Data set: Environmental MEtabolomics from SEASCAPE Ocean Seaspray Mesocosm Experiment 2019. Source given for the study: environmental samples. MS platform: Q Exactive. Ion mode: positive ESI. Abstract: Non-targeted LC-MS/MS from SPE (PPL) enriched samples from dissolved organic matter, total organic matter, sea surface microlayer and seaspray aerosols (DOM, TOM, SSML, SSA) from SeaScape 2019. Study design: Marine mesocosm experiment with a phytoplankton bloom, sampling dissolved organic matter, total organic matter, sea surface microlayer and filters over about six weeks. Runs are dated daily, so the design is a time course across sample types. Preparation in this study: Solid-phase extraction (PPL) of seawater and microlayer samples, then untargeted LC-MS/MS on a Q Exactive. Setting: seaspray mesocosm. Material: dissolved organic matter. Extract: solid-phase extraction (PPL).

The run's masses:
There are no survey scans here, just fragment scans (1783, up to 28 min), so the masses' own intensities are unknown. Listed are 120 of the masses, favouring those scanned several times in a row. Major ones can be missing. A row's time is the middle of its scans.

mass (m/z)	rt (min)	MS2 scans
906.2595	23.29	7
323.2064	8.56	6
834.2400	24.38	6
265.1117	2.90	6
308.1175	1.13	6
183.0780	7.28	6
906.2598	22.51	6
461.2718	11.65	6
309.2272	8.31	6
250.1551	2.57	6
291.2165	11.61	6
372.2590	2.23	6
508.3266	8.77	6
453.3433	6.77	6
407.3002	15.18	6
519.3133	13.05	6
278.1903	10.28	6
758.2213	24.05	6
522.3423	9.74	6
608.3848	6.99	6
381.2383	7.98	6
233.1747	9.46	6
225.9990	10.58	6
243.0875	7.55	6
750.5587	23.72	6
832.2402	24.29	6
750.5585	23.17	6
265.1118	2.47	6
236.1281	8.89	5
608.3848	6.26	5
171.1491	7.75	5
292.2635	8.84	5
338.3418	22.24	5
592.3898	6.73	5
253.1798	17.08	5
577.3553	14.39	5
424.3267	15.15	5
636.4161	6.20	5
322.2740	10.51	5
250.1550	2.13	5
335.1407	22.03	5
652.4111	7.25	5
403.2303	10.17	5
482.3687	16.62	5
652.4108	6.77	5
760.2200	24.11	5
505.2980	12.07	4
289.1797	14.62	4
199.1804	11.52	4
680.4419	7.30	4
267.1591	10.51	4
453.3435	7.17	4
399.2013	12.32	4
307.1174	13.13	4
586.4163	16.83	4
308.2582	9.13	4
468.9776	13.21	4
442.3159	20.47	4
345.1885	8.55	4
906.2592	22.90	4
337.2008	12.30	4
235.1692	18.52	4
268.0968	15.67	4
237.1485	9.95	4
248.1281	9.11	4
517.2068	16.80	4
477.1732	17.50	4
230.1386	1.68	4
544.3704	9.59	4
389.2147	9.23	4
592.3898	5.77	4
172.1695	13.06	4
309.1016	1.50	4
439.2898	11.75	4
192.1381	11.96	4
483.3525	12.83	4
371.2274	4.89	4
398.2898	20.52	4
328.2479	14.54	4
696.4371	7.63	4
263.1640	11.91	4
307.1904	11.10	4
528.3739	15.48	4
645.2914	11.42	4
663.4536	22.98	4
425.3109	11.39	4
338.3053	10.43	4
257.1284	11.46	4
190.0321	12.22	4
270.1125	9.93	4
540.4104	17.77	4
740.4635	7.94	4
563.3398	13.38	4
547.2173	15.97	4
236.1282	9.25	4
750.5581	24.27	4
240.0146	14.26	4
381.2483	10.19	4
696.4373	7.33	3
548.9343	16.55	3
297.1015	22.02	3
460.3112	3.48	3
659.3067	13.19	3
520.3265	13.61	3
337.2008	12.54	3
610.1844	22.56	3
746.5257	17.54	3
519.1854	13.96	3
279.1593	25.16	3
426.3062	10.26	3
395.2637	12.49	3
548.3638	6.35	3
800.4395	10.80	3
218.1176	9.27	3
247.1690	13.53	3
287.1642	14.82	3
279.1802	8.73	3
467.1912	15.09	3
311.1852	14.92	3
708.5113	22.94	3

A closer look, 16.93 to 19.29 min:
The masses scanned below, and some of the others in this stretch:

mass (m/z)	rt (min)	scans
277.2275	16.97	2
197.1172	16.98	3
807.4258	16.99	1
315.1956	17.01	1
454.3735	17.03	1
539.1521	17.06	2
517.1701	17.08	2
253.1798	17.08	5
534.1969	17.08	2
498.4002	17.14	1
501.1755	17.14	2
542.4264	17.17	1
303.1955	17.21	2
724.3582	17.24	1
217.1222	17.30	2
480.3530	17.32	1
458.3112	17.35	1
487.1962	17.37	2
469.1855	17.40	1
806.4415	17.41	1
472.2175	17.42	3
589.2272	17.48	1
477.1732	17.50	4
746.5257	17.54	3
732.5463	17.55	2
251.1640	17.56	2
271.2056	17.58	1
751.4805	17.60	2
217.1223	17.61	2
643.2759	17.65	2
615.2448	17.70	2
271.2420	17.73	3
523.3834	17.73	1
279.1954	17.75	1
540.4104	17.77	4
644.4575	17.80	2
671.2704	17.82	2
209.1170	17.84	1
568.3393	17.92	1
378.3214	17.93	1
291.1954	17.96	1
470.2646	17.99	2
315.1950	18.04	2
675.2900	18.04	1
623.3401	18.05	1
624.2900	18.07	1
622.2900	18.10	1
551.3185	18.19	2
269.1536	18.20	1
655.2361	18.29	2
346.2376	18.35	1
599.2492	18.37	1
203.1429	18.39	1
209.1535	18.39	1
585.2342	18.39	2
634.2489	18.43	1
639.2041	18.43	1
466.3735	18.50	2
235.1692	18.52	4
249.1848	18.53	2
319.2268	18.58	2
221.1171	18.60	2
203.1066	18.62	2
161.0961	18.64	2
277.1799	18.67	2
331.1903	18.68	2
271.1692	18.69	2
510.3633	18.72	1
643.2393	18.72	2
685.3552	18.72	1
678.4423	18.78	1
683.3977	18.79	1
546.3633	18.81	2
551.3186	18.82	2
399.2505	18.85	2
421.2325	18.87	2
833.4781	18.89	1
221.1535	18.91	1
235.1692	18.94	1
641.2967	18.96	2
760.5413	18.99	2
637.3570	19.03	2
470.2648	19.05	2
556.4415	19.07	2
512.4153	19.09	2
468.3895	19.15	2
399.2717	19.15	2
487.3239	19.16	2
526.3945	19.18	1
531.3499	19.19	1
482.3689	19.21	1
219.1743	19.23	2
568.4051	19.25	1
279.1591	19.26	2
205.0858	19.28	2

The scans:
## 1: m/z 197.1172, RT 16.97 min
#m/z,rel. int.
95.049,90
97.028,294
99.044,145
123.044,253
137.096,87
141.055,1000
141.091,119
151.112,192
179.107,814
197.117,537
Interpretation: Composition C11H17O3+; not identified further. Estimated probability 1.00.
Peak formulas, by exact mass:
197.117: precursor
179.107: C11H15O2+ (H2O lost)
151.112: C10H15O+ (CH2O2 lost)
141.091: C8H13O2+ (C3H4O lost)
141.055: C7H9O3+ (C4H8 lost)
137.096: C9H13O+ (C2H4O2 lost)
123.044: C7H7O2+ (C4H10O lost)
99.044: C5H7O2+ (C6H10O lost)
97.028: C5H5O2+ (C6H12O lost)
95.049: C6H7O+ (C5H10O2 lost)

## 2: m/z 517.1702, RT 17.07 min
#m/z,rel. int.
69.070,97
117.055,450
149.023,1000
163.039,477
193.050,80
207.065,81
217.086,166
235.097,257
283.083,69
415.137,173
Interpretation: Composition C26H29O11+; not identified further. Estimated probability 0.94.
Peak formulas, by exact mass:
415.137: C22H23O8+ (C4H6O3 lost)
235.097: C13H15O4+
217.086: C13H13O3+
207.065: C11H11O4+
193.050: C10H9O4+
163.039: C9H7O3+
149.023: C8H5O3+
117.055: C5H9O3+
69.070: C5H9+

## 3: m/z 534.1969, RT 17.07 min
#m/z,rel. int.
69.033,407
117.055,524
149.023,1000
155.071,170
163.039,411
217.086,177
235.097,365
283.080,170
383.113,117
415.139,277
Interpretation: Composition C26H32NO11+; not identified further. Estimated probability 0.96.
Peak formulas, by exact mass:
415.139: C22H23O8+ (C4H9NO3 lost)
383.113: C21H19O7+ (C5H13NO4 lost)
283.080: C13H15O7+
235.097: C13H15O4+
217.086: C13H13O3+
163.039: C9H7O3+
155.071: C8H11O3+
149.023: C8H5O3+
117.055: C5H9O3+
69.033: C4H5O+

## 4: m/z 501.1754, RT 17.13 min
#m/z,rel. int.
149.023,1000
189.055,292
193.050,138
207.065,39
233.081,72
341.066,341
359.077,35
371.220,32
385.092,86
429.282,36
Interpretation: Composition C26H29O10+; not identified further. Estimated probability 0.95.
Peak formulas, by exact mass:
385.092: C20H17O8+ (C6H12O2 lost)
341.066: C18H13O7+ (C8H16O3 lost)
233.081: C13H13O4+
193.050: C10H9O4+
189.055: C11H9O3+
149.023: C8H5O3+

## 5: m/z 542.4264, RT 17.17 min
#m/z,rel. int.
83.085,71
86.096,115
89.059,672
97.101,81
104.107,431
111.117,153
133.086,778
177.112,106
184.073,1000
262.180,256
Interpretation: Fragments with one fitting formula: 133.086 C6H13O3+, 111.117 C8H15+, 104.107 C5H14NO+, 97.101 C7H13+, 89.059 C4H9O2+, 86.096 C5H12N+, 83.085 C6H11+. Commonly read as 133.086 (polyethylene glycol unit), 104.107 (choline), 89.059 (polyethylene glycol unit), though other structures fit. Formula: undetermined. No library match.

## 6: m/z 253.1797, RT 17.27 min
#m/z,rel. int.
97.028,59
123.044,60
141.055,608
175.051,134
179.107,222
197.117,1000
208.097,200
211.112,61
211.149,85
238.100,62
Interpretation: C15H25O3+; most likely C15H24O3 as [M+H]+. No structure assigned. Estimated probability 0.94.
Peak formulas, by exact mass:
197.117: C11H17O3+ (C4H8 lost)
179.107: C11H15O2+ (C4H10O lost)
141.055: C7H9O3+ (C8H16 lost)
123.044: C7H7O2+ (C8H18O lost)
97.028: C5H5O2+ (C10H20O lost)

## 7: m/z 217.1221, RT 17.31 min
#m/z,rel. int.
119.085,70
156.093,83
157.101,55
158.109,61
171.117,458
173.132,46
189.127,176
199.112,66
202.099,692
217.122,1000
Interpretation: Composition C14H17O2+; not identified further. Estimated probability 0.99.
Peak formulas, by exact mass:
217.122: precursor
202.099: C13H14O2+•
199.112: C14H15O+ (H2O lost)
189.127: C13H17O+ (CO lost)
173.132: C13H17+ (CO2 lost)
171.117: C13H15+ (CH2O2 lost)
157.101: C12H13+ (C2H4O2 lost)
156.093: C12H12+•
119.085: C9H11+ (C5H6O2 lost)

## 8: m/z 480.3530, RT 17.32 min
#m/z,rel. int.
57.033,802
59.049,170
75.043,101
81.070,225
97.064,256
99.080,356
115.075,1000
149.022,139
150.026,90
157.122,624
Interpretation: C24H50NO8+; most likely C24H46O8 as [M+NH4]+. No structure assigned. Estimated probability 0.95.
Peak formulas, by exact mass:
157.122: C9H17O2+
149.022: C8H5O3+
115.075: C6H11O2+
99.080: C6H11O+
97.064: C6H9O+
81.070: C6H9+
75.043: C3H7O2+
59.049: C3H7O+
57.033: C3H5O+

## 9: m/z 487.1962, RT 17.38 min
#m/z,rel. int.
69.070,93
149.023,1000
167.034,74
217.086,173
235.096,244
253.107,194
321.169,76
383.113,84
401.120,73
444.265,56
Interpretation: Composition C26H31O9+; not identified further. Estimated probability 0.94.
Peak formulas, by exact mass:
383.113: C21H19O7+ (C5H12O2 lost)
321.169: C18H25O5+ (C8H6O4 lost)
253.107: C13H17O5+
235.096: C13H15O4+
217.086: C13H13O3+
167.034: C8H7O4+
149.023: C8H5O3+
69.070: C5H9+

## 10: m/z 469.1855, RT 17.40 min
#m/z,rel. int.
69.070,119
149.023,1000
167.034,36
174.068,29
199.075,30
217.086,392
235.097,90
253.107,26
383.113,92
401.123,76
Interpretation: Tentative composition C26H29O8+. Estimated probability 0.58.
Peak formulas, by exact mass:
401.123: C21H21O8+ (C5H8 lost)
383.113: C21H19O7+ (C5H10O lost)
235.097: C13H15O4+
217.086: C13H13O3+
149.023: C8H5O3+
69.070: C5H9+

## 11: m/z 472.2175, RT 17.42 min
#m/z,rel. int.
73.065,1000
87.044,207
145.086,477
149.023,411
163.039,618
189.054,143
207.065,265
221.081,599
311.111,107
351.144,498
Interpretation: C22H34NO10+; most likely C22H30O10 as [M+NH4]+. No structure assigned. Estimated probability 0.98.
Peak formulas, by exact mass:
351.144: C18H23O7+ (C4H11NO3 lost)
311.111: C15H19O7+ (C7H15NO3 lost)
221.081: C12H13O4+
207.065: C11H11O4+
189.054: C11H9O3+
163.039: C9H7O3+
149.023: C8H5O3+
145.086: C7H13O3+
87.044: C4H7O2+
73.065: C4H9O+

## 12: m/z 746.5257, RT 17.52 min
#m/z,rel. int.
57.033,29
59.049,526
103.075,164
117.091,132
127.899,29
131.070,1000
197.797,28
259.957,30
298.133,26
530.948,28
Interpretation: C36H76NO14+; most likely C36H72O14 as [M+NH4]+. No structure assigned. Estimated probability 0.93.
Ranked candidates for C36H72O14 [M+NH4]+:
CC(O)COC(C)COC(C)COC(C)COC(C)COC(C)COC(C)COC(C)COC(C)COC(C)COC(C)COCCC(=O)O 0.16
not listed 0.84
Peak formulas, by exact mass:
131.070: C6H11O3+
117.091: C6H13O2+
103.075: C5H11O2+
59.049: C3H7O+

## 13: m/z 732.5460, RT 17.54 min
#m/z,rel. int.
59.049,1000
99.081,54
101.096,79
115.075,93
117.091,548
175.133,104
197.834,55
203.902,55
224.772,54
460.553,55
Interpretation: C36H74O13, seen as [M+NH4]+; assigned to PPG (12), CC(O)COC(C)COC(C)COC(C)COC(C)COC(C)COC(C)COC(C)COC(C)COC(C)COC(C)COC(C)CO. Estimated probability 0.91. Likely class: Organooxygen compounds.
Ranked candidates for C36H74O13 [M+NH4]+:
PPG (12), CC(O)COC(C)COC(C)COC(C)COC(C)COC(C)COC(C)COC(C)COC(C)COC(C)COC(C)COC(C)CO 0.91
not listed 0.09
Peak formulas, by exact mass:
175.133: C9H19O3+
117.091: C6H13O2+
115.075: C6H11O2+
101.096: C6H13O+
99.081: C6H11O+
59.049: C3H7O+

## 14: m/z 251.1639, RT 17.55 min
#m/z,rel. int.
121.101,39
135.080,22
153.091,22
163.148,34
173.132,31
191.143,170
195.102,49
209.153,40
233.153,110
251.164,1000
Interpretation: Composition C15H23O3+; not identified further. Estimated probability 1.00.
Peak formulas, by exact mass:
251.164: precursor
233.153: C15H21O2+ (H2O lost)
209.153: C13H21O2+ (C2H2O lost)
195.102: C11H15O3+ (C4H8 lost)
191.143: C13H19O+ (C2H4O2 lost)
173.132: C13H17+ (C2H6O3 lost)
163.148: C12H19+ (C3H4O3 lost)
153.091: C9H13O2+ (C6H10O lost)
135.080: C9H11O+ (C6H12O2 lost)
121.101: C9H13+ (C6H10O3 lost)

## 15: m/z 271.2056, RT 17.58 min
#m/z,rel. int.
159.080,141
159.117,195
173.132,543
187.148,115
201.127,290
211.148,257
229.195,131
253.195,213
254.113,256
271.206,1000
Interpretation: Composition C19H27O+; not identified further. Estimated probability 1.00.
Peak formulas, by exact mass:
271.206: precursor
253.195: C19H25+ (H2O lost)
229.195: C17H25+ (C2H2O lost)
211.148: C16H19+ (C3H8O lost)
201.127: C14H17O+ (C5H10 lost)
187.148: C14H19+ (C5H8O lost)
173.132: C13H17+ (C6H10O lost)
159.117: C12H15+ (C7H12O lost)
159.080: C11H11O+ (C8H16 lost)

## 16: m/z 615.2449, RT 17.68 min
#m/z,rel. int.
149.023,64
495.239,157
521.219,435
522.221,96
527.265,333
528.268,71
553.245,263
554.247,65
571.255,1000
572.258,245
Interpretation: C33H35N4O8+; most likely C33H34N4O8 as [M+H]+. No structure assigned. Estimated probability 0.97. Likely class: Tetrapyrroles and derivatives.
Peak formulas, by exact mass:
571.255: C32H35N4O6+ (CO2 lost)
553.245: C32H33N4O5+ (CH2O3 lost)
527.265: C31H35N4O4+ (C2O4 lost)
521.219: C31H29N4O4+ (C2H6O4 lost)
495.239: C30H31N4O3+ (C3H4O5 lost)
149.023: C8H5O3+

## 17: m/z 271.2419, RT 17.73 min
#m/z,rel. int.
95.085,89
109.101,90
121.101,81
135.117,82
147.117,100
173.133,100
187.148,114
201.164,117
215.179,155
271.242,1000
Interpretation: Composition C20H31+; not identified further. Estimated probability 1.00.
Peak formulas, by exact mass:
271.242: precursor
215.179: C16H23+ (C4H8 lost)
201.164: C15H21+ (C5H10 lost)
187.148: C14H19+ (C6H12 lost)
173.133: C13H17+ (C7H14 lost)
147.117: C11H15+ (C9H16 lost)
135.117: C10H15+ (C10H16 lost)
121.101: C9H13+ (C11H18 lost)
109.101: C8H13+ (C12H18 lost)
95.085: C7H11+ (C13H20 lost)

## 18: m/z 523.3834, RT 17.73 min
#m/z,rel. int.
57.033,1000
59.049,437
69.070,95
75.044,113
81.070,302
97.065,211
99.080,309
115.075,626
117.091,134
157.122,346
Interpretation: C27H55O9+; most likely C27H54O9 as [M+H]+. No structure assigned. Estimated probability 0.92. Likely class: Organooxygen compounds.
Ranked candidates:
PPG (9), CC(O)COC(C)COC(C)COC(C)COC(C)COC(C)COC(C)COC(C)COC(C)CO as [M+H-H2O]+ 0.16
C=CCOCC(C)OCC(C)OCC(C)OCC(C)OCC(C)OCC(C)OCC(C)OCC(C)O as [M+H]+ (in silico) 0.14
C=CCOC(C)COC(C)COC(C)COC(C)COC(C)COC(C)COC(C)COC(C)CO as [M+H]+ (in silico) 0.03
not listed 0.67
Peak formulas, by exact mass:
157.122: C9H17O2+
117.091: C6H13O2+
115.075: C6H11O2+
99.080: C6H11O+
97.065: C6H9O+
81.070: C6H9+
75.044: C3H7O2+
69.070: C5H9+
59.049: C3H7O+
57.033: C3H5O+

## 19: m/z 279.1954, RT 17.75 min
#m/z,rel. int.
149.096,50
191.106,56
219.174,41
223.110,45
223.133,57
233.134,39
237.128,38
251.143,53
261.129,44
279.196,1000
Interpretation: Composition C17H27O3+; not identified further. Estimated probability 0.98.
Peak formulas, by exact mass:
279.196: precursor
223.133: C13H19O3+ (C4H8 lost)
219.174: C15H23O+ (C2H4O2 lost)
191.106: C12H15O2+ (C5H12O lost)
149.096: C10H13O+ (C7H14O2 lost)

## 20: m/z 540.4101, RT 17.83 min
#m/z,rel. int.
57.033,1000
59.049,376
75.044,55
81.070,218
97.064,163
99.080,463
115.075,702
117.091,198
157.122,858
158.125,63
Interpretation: Comes out with scan 18, and together they fit one molecule, C27H54O9, as [M+H]+ there and [M+NH4]+ here. That would make the ion C27H58NO9+.
Ranked candidates for C27H54O9 [M+NH4]+:
C=CCOCC(C)OCC(C)OCC(C)OCC(C)OCC(C)OCC(C)OCC(C)OCC(C)O (in silico) 0.19
C=CCOC(C)COC(C)COC(C)COC(C)COC(C)COC(C)COC(C)COC(C)CO (in silico) 0.03
not listed 0.78
Peak formulas, by exact mass:
157.122: C9H17O2+
117.091: C6H13O2+
115.075: C6H11O2+
99.080: C6H11O+
97.064: C6H9O+
81.070: C6H9+
75.044: C3H7O2+
59.049: C3H7O+
57.033: C3H5O+

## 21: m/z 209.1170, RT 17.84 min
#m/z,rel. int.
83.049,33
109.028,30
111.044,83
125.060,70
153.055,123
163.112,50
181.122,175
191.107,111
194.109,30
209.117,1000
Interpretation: Composition C12H17O3+; not identified further. Estimated probability 1.00.
Peak formulas, by exact mass:
209.117: precursor
191.107: C12H15O2+ (H2O lost)
181.122: C11H17O2+ (CO lost)
163.112: C11H15O+ (CH2O2 lost)
153.055: C8H9O3+ (C4H8 lost)
125.060: C7H9O2+ (C5H8O lost)
111.044: C6H7O2+ (C6H10O lost)
109.028: C6H5O2+ (C6H12O lost)
83.049: C5H7O+ (C7H10O2 lost)

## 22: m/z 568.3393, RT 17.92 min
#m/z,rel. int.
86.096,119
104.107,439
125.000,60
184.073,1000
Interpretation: Level 3: LPC 22:6 | C30H50NO7P | [M+H]+. Double-bond position and branching are not determined.
Peak formulas, by exact mass:
184.073: C5H15NO4P+
125.000: C2H6O4P+
104.107: C5H14NO+
86.096: C5H12N+

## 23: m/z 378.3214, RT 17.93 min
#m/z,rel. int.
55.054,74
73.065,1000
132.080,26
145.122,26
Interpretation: Composition C20H44NO5+; not identified further. Estimated probability 0.98.
Ranked candidates:
1,6,11,16,21-pentaoxacyclopentacosane, C1CCOCCCCOCCCCOCCCCOCCCCOC1 as [M+NH4]+ 0.49
4-[4-[4-[4-(4-aminobutoxy)butoxy]butoxy]butoxy]butan-1-ol, NCCCCOCCCCOCCCCOCCCCOCCCCO as [M+H]+ 0.06
not listed 0.45
Peak formulas, by exact mass:
73.065: C4H9O+
55.054: C4H7+

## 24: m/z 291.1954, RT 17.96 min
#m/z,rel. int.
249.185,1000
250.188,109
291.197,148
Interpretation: Composition C18H27O3+; not identified further. Estimated probability 0.99.
Peak formulas, by exact mass:
291.197: precursor
249.185: C16H25O2+ (C2H2O lost)

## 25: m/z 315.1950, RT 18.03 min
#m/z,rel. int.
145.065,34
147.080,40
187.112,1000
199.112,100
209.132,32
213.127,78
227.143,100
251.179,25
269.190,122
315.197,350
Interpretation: Putatively 1,4a-dimethyl-9-oxo-7-propan-2-yl-3,4,10,10a-tetrahydro-2H-phenanthrene-1-carboxylic acid (C20H26O3, [M+H]+): CC(C)c1ccc2c(c1)C(=O)CC1C(C)(C(=O)O)CCCC21C.
Peak formulas, by exact mass:
315.197: precursor
269.190: C19H25O+ (CH2O2 lost)
251.179: C19H23+ (CH2O2 + H2O lost)
227.143: C16H19O+ (C4H8O2 lost)
213.127: C15H17O+ (C5H10O2 lost)
209.132: C16H17+ (C4H10O3 lost)
199.112: C14H15O+ (C6H12O2 lost)
187.112: C13H15O+ (C7H12O2 lost)
147.080: C10H11O+ (C10H16O2 lost)
145.065: C10H9O+ (C10H18O2 lost)

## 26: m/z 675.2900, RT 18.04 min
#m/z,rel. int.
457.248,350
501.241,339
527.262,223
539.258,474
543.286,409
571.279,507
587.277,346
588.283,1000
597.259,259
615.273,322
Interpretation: Formula: undetermined. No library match.

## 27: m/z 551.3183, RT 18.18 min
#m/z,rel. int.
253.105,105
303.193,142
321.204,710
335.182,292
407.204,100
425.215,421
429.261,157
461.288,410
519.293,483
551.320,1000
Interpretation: C28H48NaO9+; most likely C28H48O9 as [M+Na]+. No structure assigned. Estimated probability 0.98.
Peak formulas, by exact mass:
551.320: precursor
519.293: C27H44NaO8+ (CH4O lost)
461.288: C25H42NaO6+ (C3H6O3 lost)
429.261: C24H38NaO5+ (C4H10O4 lost)
425.215: C20H34NaO8+ (C8H14O lost)
407.204: C20H32NaO7+ (C8H16O2 lost)
335.182: C17H28NaO5+
321.204: C17H30NaO4+
303.193: C17H28NaO3+
253.105: C11H18NaO5+

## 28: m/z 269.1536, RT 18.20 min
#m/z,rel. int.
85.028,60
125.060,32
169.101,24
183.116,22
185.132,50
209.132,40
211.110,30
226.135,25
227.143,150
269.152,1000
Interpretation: Composition C18H21O2+; not identified further. Estimated probability 0.99.
Peak formulas, by exact mass:
269.152: precursor
227.143: C16H19O+ (C2H2O lost)
226.135: C16H18O+•
209.132: C16H17+ (C2H4O2 lost)
185.132: C14H17+ (C4H4O2 lost)
183.116: C14H15+ (C4H6O2 lost)
169.101: C13H13+ (C5H8O2 lost)
125.060: C7H9O2+ (C11H12 lost)
85.028: C4H5O2+ (C14H16 lost)

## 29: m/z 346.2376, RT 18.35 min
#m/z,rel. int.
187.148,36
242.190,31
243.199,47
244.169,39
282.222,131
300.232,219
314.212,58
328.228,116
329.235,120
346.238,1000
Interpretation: C21H32NO3+; most likely C21H31NO3 as [M+H]+. No structure assigned. Estimated probability 0.88.
Peak formulas, by exact mass:
346.238: precursor
329.235: C21H31NO2+•
328.228: C21H30NO2+ (H2O lost)
314.212: C20H28NO2+ (CH4O lost)
300.232: C20H30NO+ (CH2O2 lost)
282.222: C20H28N+ (CH2O2 + H2O lost)
244.169: C16H22NO+ (C5H10O2 lost)
243.199: C17H25N+•
242.190: C17H24N+ (C4H8O3 lost)
187.148: C14H19+ (C7H13NO3 lost)

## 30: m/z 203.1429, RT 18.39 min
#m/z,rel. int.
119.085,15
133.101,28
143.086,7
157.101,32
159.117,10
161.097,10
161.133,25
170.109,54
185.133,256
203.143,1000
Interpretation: Composition C14H19O+; not identified further. Estimated probability 1.00.
Peak formulas, by exact mass:
203.143: precursor
185.133: C14H17+ (H2O lost)
170.109: C13H14+•
161.133: C12H17+ (C2H2O lost)
161.097: C11H13O+ (C3H6 lost)
157.101: C12H13+ (C2H6O lost)
133.101: C10H13+ (C4H6O lost)
119.085: C9H11+ (C5H8O lost)

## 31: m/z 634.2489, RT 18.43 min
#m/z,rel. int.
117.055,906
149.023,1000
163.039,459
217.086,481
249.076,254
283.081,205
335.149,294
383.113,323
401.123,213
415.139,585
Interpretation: C31H40NO13+; most likely C31H36O13 as [M+NH4]+. No structure assigned. Estimated probability 0.90.
Peak formulas, by exact mass:
415.139: C22H23O8+
401.123: C21H21O8+
383.113: C21H19O7+
335.149: C18H23O6+
283.081: C13H15O7+
249.076: C13H13O5+
217.086: C13H13O3+
163.039: C9H7O3+
149.023: C8H5O3+
117.055: C5H9O3+

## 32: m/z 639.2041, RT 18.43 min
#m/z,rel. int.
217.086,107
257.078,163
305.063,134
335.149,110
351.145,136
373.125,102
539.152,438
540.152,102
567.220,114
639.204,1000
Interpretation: Elutes with scan 31, and the two masses fit one molecule, C31H36O13, as [M+NH4]+ there and [M+Na]+ here. So this ion is probably C31H36NaO13+.
Peak formulas, by exact mass:
639.204: precursor
539.152: C26H28NaO11+ (C5H8O2 lost)
373.125: C18H22NaO7+
351.145: C18H23O7+
335.149: C18H23O6+
305.063: C13H14NaO7+
257.078: C13H14NaO4+
217.086: C13H13O3+

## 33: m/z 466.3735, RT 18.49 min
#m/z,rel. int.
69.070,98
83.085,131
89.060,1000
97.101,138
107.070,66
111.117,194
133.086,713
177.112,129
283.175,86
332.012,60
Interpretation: C24H52NO7+; most likely C24H48O7 as [M+NH4]+. No structure assigned. Estimated probability 0.97.
Ranked candidates for C24H48O7 [M+NH4]+:
CCCCCCCCCCC=COCCOCCOCCOCCOCCOCCO (in silico) 0.08
OCCOCCOCCOCCOCCOCCOC1CCCCCCCCCCC1 (in silico) 0.05
not listed 0.87
Peak formulas, by exact mass:
283.175: C12H27O7+ (C12H25N lost)
111.117: C8H15+
107.070: C4H11O3+
97.101: C7H13+
83.085: C6H11+
69.070: C5H9+

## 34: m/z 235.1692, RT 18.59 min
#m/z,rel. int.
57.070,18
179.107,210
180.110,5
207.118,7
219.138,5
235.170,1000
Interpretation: C15H22O2, seen as [M+H]+; assigned to 3,5-Ditert-butyl-4-hydroxybenzaldehyde, CC(C)(C)c1cc(C=O)cc(C(C)(C)C)c1O. Estimated probability 0.90.
Ranked candidates for C15H22O2 [M+H]+:
3,5-Ditert-butyl-4-hydroxybenzaldehyde, CC(C)(C)c1cc(C=O)cc(C(C)(C)C)c1O 0.90
3,5-Di-tert-butylsalicylaldehyde, CC(C)(C)c1cc(C=O)c(O)c(C(C)(C)C)c1 0.05
not listed 0.05
Peak formulas, by exact mass:
235.170: precursor
179.107: C11H15O2+ (C4H8 lost)
57.070: C4H9+ (C11H14O2 lost)

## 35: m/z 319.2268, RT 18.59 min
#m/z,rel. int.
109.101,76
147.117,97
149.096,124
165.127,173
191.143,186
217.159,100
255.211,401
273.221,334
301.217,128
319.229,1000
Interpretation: [M+H]+ of C20H30O3. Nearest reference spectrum Steviol, C=C1CC23CCC4C(C)(C(=O)O)CCCC4(C)C2CCC1(O)C3; the fit is partial, so an isomer is as likely. Compound class: Lipids and lipid-like molecules > Prenol lipids.
Peak formulas, by exact mass:
319.229: precursor
301.217: C20H29O2+ (H2O lost)
273.221: C19H29O+ (CH2O2 lost)
255.211: C19H27+ (CH2O2 + H2O lost)
191.143: C13H19O+ (C7H12O2 lost)
165.127: C11H17O+ (C9H14O2 lost)
147.117: C11H15+ (C9H16O3 lost)
109.101: C8H13+

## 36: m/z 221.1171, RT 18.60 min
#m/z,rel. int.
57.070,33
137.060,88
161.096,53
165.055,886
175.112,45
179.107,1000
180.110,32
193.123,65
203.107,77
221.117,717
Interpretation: Composition C13H17O3+; not identified further. Estimated probability 1.00.
Peak formulas, by exact mass:
221.117: precursor
203.107: C13H15O2+ (H2O lost)
193.123: C12H17O2+ (CO lost)
179.107: C11H15O2+ (C2H2O lost)
175.112: C12H15O+ (CH2O2 lost)
165.055: C9H9O3+ (C4H8 lost)
161.096: C11H13O+ (C2H4O2 lost)
137.060: C8H9O2+ (C5H8O lost)

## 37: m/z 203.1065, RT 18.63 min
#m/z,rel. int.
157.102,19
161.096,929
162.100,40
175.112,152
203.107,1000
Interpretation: Composition C13H15O2+; not identified further. Estimated probability 1.00.
Peak formulas, by exact mass:
203.107: precursor
175.112: C12H15O+ (CO lost)
161.096: C11H13O+ (C2H2O lost)

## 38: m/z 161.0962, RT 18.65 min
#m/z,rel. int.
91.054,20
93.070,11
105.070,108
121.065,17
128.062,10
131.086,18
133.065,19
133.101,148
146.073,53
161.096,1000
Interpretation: Composition C11H13O+; not identified further. Estimated probability 1.00.
Peak formulas, by exact mass:
161.096: precursor
146.073: C10H10O+•
133.101: C10H13+ (CO lost)
133.065: C9H9O+ (C2H4 lost)
131.086: C10H11+ (CH2O lost)
121.065: C8H9O+ (C3H4 lost)
105.070: C8H9+ (C3H4O lost)
93.070: C7H9+ (C4H4O lost)
91.054: C7H7+ (C4H6O lost)

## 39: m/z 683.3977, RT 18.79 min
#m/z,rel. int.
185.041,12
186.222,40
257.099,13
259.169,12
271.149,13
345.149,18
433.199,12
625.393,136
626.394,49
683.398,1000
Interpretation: C34H60NaO12+; most likely C34H60O12 as [M+Na]+. No structure assigned. This ion alone may not settle the call. Estimated probability 0.92.
Peak formulas, by exact mass:
683.398: precursor
259.169: C17H23O2+
257.099: C10H18NaO6+

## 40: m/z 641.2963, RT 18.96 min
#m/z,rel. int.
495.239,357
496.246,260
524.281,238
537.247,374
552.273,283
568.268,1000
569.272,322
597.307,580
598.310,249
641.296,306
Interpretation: C36H41N4O7+; most likely C36H40N4O7 as [M+H]+. No structure assigned. Estimated probability 0.91. Likely class: Tetrapyrroles and derivatives.
Ranked candidates for C36H40N4O7 [M+H]+:
CCC1c2cc3[nH]c4c(c3C)C(=O)C(O)(C(=O)OC)c4c3nc(cc4[nH]c(cc(n2)C1C)c(C(C)=O)c4C)C(C)C3CCC(=O)OC 0.04
CCC1=C(C)C2=CC3=NC(=C(C)C3=CO)C=C3NC(=C(CC(=O)OC)C4=NC(=CC1=N2)C(C)=C4C(=O)OC)C(CCC(=O)OC)C3C 0.03
CCC1=C(C)C2=NC1=CC1=NC(=C(CC(=O)OC)C3=NC(=CC4=NC(=C2)C(C(C)O)=C4C)C(C)C3CCC(=O)OC)C(C(=O)O)=C1C (in silico) 0.03
not listed 0.90
Peak formulas, by exact mass:
641.296: precursor
597.307: C35H41N4O5+ (CO2 lost)
568.268: C35H38NO6+ (CH3N3O lost)
537.247: C32H33N4O4+ (C4H8O3 lost)
524.281: C34H38NO4+ (C2H3N3O3 lost)
495.239: C30H31N4O3+ (C6H10O4 lost)

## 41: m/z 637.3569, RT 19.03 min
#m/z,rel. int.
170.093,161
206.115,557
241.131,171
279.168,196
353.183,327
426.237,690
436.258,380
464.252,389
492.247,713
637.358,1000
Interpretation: C33H50N4NaO7+; most likely C33H50N4O7 as [M+Na]+. No structure assigned. Estimated probability 0.92.
Peak formulas, by exact mass:
637.358: precursor
492.247: C26H35N3NaO5+ (C7H15NO2 lost)
464.252: C25H35N3NaO4+ (C8H15NO3 lost)
426.237: C22H33N3NaO4+
353.183: C19H26N2NaO3+
279.168: C13H24N2NaO3+
241.131: C13H18N2NaO+
206.115: C10H17NNaO2+
170.093: C7H12N3O2+

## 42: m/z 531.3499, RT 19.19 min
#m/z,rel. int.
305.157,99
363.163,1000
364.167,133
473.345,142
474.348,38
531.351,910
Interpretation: C26H52NaO9+; most likely C26H52O9 as [M+Na]+. No structure assigned. Estimated probability 0.99.
Peak formulas, by exact mass:
531.351: precursor
363.163: C14H28NaO9+ (C12H24 lost)
305.157: C12H26NaO7+

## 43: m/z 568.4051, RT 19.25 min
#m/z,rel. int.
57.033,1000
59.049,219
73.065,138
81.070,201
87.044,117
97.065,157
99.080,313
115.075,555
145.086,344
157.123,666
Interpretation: C28H58NO10+; most likely C28H54O10 as [M+NH4]+. No structure assigned. Estimated probability 0.95.
Peak formulas, by exact mass:
157.123: C9H17O2+
145.086: C7H13O3+
115.075: C6H11O2+
99.080: C6H11O+
97.065: C6H9O+
87.044: C4H7O2+
81.070: C6H9+
73.065: C4H9O+
59.049: C3H7O+
57.033: C3H5O+

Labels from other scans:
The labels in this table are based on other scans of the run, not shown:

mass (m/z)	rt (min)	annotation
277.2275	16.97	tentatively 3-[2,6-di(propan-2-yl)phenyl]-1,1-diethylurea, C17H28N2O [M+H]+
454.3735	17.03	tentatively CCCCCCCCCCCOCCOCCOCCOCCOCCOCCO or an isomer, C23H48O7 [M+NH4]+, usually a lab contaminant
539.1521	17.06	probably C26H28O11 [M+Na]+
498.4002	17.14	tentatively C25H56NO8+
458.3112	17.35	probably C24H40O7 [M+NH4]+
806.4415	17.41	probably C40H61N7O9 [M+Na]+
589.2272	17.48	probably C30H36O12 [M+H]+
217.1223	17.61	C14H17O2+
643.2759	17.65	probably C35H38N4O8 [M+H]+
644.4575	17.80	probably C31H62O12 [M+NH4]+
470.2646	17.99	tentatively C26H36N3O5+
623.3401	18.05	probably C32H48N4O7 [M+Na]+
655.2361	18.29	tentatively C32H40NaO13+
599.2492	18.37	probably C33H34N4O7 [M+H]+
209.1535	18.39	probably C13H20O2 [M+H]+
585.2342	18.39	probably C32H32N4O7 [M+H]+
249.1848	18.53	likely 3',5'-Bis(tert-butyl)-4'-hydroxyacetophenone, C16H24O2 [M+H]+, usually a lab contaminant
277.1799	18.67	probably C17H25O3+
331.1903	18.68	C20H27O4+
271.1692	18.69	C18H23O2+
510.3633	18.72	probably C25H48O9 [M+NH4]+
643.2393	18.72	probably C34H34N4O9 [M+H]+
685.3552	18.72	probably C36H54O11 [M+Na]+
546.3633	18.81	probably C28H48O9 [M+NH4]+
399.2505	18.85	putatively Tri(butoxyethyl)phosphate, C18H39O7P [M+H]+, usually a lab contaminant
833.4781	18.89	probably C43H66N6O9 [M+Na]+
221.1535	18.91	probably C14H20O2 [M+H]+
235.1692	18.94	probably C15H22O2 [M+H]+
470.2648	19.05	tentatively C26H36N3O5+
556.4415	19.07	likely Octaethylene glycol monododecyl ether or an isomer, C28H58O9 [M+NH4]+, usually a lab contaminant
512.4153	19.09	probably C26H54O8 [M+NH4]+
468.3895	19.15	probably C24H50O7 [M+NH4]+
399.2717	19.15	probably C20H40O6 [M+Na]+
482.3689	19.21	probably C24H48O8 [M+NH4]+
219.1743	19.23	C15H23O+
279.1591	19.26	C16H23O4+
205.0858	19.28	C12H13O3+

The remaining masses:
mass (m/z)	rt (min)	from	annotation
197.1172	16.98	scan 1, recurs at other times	C11H17O3+ (perhaps background, or a peak's tail)
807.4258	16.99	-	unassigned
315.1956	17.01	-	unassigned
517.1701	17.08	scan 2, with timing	probably [M+H]+ of the molecule that gives 539.1521 (C26H28O11)
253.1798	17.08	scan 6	probably C15H24O3 [M+H]+
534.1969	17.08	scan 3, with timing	probably [M+NH4]+ of the molecule that gives 539.1521 (C26H28O11)
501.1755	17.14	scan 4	C26H29O10+
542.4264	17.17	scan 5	unassigned
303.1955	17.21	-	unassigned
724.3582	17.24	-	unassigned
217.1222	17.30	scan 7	C14H17O2+
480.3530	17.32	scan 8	probably C24H46O8 [M+NH4]+
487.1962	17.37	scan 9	C26H31O9+
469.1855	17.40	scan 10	tentatively C26H29O8+
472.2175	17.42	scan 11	probably C22H30O10 [M+NH4]+
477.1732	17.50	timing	probably [M+Na]+ of the molecule that gives 472.2175 (C22H30O10)
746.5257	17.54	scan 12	probably C36H72O14 [M+NH4]+
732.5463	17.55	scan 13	PPG (12), C36H74O13 [M+NH4]+, usually a lab contaminant
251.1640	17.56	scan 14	C15H23O3+
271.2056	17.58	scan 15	C19H27O+
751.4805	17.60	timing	probably [M+Na]+ of the molecule that gives 746.5257 (C36H72O14)
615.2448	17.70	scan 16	probably C33H34N4O8 [M+H]+
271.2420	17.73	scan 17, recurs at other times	C20H31+ (perhaps background, or a peak's tail)
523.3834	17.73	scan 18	probably C27H54O9 [M+H]+
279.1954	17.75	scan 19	C17H27O3+
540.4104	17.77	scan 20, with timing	probably [M+NH4]+ of the molecule that gives 523.3834 (C27H54O9)
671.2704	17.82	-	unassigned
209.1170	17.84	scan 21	C12H17O3+
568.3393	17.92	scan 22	LPC 22:6, C30H50NO7P [M+H]+
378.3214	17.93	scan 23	C20H44NO5+
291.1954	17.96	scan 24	C18H27O3+
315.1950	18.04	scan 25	putatively 1,4a-dimethyl-9-oxo-7-propan-2-yl-3,4,10,10a-tetrahydro-2H-phenanthrene-1-carboxylic acid, C20H26O3 [M+H]+
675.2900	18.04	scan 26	unassigned
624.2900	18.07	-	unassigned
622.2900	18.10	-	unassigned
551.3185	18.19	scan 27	probably C28H48O9 [M+Na]+
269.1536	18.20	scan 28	C18H21O2+
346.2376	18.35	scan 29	probably C21H31NO3 [M+H]+
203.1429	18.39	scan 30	C14H19O+
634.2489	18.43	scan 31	probably C31H36O13 [M+NH4]+
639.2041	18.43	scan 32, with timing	probably [M+Na]+ of the molecule that gives 634.2489 (C31H36O13)
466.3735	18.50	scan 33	probably C24H48O7 [M+NH4]+
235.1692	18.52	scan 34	3,5-Ditert-butyl-4-hydroxybenzaldehyde, C15H22O2 [M+H]+, usually a lab contaminant
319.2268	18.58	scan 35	tentatively Steviol or an isomer, C20H30O3 [M+H]+
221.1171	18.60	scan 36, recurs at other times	C13H17O3+ (perhaps background, or a peak's tail)
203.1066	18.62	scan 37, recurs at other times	C13H15O2+ (perhaps background, or a peak's tail)
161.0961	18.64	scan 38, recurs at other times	C11H13O+ (perhaps background, or a peak's tail)
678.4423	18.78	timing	probably [M+NH4]+ of the molecule that gives 683.3977 (C34H60O12)
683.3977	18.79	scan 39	probably C34H60O12 [M+Na]+
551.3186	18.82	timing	probably [M+Na]+ of the molecule that gives 546.3633 (C28H48O9)
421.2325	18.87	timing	probably [M+Na]+ of the molecule that gives 399.2505 (putatively Tri(butoxyethyl)phosphate), usually a lab contaminant
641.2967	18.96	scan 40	probably C36H40N4O7 [M+H]+
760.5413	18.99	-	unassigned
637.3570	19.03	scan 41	probably C33H50N4O7 [M+Na]+
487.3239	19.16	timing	probably [M+Na]+ of the molecule that gives 482.3689 (C24H48O8)
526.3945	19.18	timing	probably [M+NH4]+ of the molecule that gives 531.3499 (C26H52O9)
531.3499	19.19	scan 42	probably C26H52O9 [M+Na]+
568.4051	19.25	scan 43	probably C28H54O10 [M+NH4]+

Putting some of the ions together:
- At 17.06 min, 3 masses probably come from one molecule, C26H28O11: 539.1521 [M+Na]+, 517.1701 [M+H]+ and 534.1969 [M+NH4]+.
- At 17.42 min, 2 masses probably come from one molecule, C22H30O10: 472.2175 [M+NH4]+ and 477.1732 [M+Na]+.
- At 17.54 min, 2 masses probably come from one molecule, C36H72O14: 746.5257 [M+NH4]+ and 751.4805 [M+Na]+.
- At 17.73 min, 2 masses probably come from one molecule, C27H54O9: 523.3834 [M+H]+ and 540.4104 [M+NH4]+.
- At 18.43 min, 2 masses probably come from one molecule, C31H36O13: 634.2489 [M+NH4]+ and 639.2041 [M+Na]+.
- At 18.79 min, 2 masses probably come from one molecule, C34H60O12: 683.3977 [M+Na]+ and 678.4423 [M+NH4]+.
- At 18.81 min, 2 masses probably come from one molecule, C28H48O9: 546.3633 [M+NH4]+ and 551.3186 [M+Na]+.
- At 18.85 min, 2 masses probably come from one molecule, putatively Tri(butoxyethyl)phosphate (C18H39O7P), usually a lab contaminant: 399.2505 [M+H]+ and 421.2325 [M+Na]+.
- At 19.19 min, 2 masses probably come from one molecule, C26H52O9: 531.3499 [M+Na]+ and 526.3945 [M+NH4]+.
- At 19.21 min, 2 masses probably come from one molecule, C24H48O8: 482.3689 [M+NH4]+ and 487.3239 [M+Na]+.